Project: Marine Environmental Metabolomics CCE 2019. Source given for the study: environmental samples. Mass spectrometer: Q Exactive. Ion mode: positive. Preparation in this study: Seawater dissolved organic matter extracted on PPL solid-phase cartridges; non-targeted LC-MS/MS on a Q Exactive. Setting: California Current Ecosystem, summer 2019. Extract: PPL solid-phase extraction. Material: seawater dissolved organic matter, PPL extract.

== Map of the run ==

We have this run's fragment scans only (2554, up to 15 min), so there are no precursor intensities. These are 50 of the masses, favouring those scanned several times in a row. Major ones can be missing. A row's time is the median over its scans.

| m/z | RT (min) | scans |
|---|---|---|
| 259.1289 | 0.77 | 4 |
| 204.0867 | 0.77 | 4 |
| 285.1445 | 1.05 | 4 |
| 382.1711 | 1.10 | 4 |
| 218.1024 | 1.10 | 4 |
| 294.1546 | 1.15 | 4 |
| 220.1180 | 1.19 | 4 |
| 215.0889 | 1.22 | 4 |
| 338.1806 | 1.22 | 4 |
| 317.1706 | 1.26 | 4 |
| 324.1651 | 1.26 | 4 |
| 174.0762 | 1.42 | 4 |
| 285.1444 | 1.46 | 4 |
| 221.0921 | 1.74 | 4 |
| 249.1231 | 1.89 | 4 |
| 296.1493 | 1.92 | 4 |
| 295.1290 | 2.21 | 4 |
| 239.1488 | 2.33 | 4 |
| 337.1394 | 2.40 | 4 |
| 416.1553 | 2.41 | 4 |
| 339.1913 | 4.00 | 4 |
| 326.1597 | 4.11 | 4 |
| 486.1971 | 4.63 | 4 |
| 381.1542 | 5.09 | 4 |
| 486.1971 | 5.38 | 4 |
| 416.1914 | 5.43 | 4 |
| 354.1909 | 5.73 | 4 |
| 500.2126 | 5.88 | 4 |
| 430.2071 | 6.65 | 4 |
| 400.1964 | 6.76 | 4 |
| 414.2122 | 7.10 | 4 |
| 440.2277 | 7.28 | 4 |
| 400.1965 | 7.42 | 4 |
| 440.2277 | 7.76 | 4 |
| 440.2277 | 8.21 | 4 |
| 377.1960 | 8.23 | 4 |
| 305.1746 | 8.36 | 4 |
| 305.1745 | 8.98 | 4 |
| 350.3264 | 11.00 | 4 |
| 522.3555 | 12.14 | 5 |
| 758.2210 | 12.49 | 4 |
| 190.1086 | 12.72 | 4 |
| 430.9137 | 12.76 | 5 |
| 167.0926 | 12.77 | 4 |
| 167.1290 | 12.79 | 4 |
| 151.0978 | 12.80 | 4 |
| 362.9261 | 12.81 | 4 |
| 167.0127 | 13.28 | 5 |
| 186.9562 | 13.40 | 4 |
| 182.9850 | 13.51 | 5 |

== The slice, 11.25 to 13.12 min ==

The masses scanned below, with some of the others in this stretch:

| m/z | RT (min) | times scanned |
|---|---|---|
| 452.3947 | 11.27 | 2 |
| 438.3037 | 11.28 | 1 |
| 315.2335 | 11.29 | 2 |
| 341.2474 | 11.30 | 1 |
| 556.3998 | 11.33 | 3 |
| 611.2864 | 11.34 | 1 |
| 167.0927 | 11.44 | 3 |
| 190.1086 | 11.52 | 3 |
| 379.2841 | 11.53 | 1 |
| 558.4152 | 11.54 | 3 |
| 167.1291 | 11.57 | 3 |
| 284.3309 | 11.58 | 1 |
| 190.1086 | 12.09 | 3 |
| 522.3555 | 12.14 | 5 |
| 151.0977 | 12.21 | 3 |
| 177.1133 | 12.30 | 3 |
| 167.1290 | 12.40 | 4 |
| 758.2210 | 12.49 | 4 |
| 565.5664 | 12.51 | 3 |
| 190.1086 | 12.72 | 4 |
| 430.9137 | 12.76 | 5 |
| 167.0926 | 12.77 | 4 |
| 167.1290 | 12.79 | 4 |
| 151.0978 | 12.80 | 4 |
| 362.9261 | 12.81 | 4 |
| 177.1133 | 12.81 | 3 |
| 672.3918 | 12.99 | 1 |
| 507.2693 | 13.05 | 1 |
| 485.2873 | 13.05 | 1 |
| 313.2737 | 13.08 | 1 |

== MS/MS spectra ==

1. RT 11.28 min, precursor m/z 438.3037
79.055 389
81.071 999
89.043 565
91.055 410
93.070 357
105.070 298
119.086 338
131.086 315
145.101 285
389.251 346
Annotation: Candidate ion formulas, none certain: C25H44NO3S+, score 0.84. Top candidate: [M+H]+ of C25H43NO3S. If C25H44NO3S+: fragments: 131.086 C10H11+, 119.086 C9H11+, 105.070 C8H9+, 93.070 C7H9+, 91.055 C7H7+, 89.043 C4H9S+, 81.071 C6H9+, 79.055 C6H7+. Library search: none.

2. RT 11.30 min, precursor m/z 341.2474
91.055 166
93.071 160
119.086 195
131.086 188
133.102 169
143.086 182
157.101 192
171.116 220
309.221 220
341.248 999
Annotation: A weak lead: FA 22:6;O methyl ester, C23H34O3, [M+H-H2O]+.
Fragment ions:
m/z 91.055 C7H7+
m/z 93.071 C7H9+
m/z 119.086 C9H11+
m/z 131.086 C10H11+
m/z 143.086 C11H11+
m/z 157.101 C12H13+
m/z 309.221 C22H29O+
m/z 341.248 C23H33O2+ (precursor)

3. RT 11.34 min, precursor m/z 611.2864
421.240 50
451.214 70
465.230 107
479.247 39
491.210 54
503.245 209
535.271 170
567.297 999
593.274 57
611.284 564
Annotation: Precursor loses C6H10O4 to 465.230. Candidate ion formulas, none certain: C29H48NaO10S+, score 0.49. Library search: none.

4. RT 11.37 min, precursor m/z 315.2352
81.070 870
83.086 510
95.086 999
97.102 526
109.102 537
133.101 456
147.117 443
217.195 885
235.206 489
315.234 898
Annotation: Candidate ion formulas, none certain: C18H35O2S+, score 0.80. If C18H35O2S+: peaks explained: 235.206 C16H27O+, 217.195 C16H25+, 147.117 C11H15+, 109.102 C8H13+, 97.102 C7H13+, 95.086 C7H11+, 83.086 C6H11+, 81.070 C6H9+. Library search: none.

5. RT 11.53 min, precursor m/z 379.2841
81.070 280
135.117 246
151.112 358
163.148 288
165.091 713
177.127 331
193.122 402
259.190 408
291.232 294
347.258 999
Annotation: Tentative composition C23H39O4+.
Fragment ions:
m/z 81.070 C6H9+
m/z 135.117 C10H15+
m/z 151.112 C10H15O+
m/z 163.148 C12H19+
m/z 165.091 C10H13O2+
m/z 177.127 C12H17O+
m/z 193.122 C12H17O2+
m/z 291.232 C19H31O2+
m/z 347.258 C22H35O3+

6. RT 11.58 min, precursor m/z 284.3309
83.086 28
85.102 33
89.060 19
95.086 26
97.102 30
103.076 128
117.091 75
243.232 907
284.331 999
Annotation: Tentative composition C19H42N+. This spectrum alone may not be enough to confirm it. Much of the strong signal is not assigned to this ion.

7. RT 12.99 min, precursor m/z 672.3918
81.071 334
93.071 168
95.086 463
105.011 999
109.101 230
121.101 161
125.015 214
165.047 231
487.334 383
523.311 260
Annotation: Fragments with one fitting formula: 121.101 C9H13+, 109.101 C8H13+, 95.086 C7H11+, 93.071 C7H9+, 81.071 C6H9+. No confident formula. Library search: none.

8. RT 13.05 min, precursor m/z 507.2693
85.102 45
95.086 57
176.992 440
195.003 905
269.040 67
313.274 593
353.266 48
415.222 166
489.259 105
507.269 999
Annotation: Lipid LPG 16:0 (C22H45O9P, [M+Na]+); chains and positions are not fixed.
Fragment ions:
m/z 85.102 C6H13+
m/z 95.086 C7H11+
m/z 176.992 C3H7NaO5P+
m/z 195.003 C3H9NaO6P+
m/z 507.269 C22H45NaO9P+ (precursor)

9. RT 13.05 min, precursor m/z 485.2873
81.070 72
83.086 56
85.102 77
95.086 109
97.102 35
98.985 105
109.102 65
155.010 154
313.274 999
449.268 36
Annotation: Appears at about the same time as scan 8, and together they fit one molecule, C22H45O9P, as [M+Na]+ there and [M+H]+ here. A weak lead: LPG 16:0, C22H45O9P, [M+H]+.

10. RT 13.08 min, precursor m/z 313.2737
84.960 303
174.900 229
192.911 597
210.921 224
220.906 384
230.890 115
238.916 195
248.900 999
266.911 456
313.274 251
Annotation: Tentative composition C19H37O3+. This spectrum alone may not be enough to confirm it. Much of the strong signal is not assigned to this ion.

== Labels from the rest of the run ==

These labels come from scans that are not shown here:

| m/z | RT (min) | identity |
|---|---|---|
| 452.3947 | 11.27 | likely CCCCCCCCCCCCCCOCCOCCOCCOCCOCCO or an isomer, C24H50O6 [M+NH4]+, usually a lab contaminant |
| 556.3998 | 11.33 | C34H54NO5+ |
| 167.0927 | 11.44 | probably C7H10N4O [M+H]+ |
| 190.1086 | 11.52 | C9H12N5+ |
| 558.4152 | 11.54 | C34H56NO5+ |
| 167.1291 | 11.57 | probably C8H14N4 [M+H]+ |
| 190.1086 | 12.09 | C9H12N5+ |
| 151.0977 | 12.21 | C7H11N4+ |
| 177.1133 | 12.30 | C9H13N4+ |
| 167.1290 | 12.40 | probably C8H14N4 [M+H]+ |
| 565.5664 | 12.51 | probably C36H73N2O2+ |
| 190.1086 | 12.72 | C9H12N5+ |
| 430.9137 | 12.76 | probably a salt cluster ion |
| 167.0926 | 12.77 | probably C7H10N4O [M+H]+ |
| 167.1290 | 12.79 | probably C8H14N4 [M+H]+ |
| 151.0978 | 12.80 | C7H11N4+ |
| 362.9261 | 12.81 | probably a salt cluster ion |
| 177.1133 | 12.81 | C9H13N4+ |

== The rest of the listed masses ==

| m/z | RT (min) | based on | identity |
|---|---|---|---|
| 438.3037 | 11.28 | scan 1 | unknown |
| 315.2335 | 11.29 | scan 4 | unknown |
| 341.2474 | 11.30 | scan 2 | tentatively FA 22:6;O methyl ester, C23H34O3 [M+H-H2O]+ |
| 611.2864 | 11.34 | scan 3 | unknown |
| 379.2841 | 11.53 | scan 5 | tentatively C23H39O4+ |
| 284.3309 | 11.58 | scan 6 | tentatively C19H42N+ (the spectrum may be mixed) |
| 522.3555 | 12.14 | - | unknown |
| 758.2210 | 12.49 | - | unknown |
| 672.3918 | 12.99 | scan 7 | unknown |
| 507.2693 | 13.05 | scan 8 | LPG 16:0, C22H45O9P [M+Na]+ |
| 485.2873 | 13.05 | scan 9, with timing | probably [M+H]+ of the molecule that gives 507.2693 (LPG 16:0) |
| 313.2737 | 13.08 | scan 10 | tentatively C19H37O3+ (the spectrum may be mixed) |

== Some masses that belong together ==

- At 13.05 min, 2 masses probably come from one molecule, LPG 16:0 (C22H45O9P): 507.2693 [M+Na]+ and 485.2873 [M+H]+.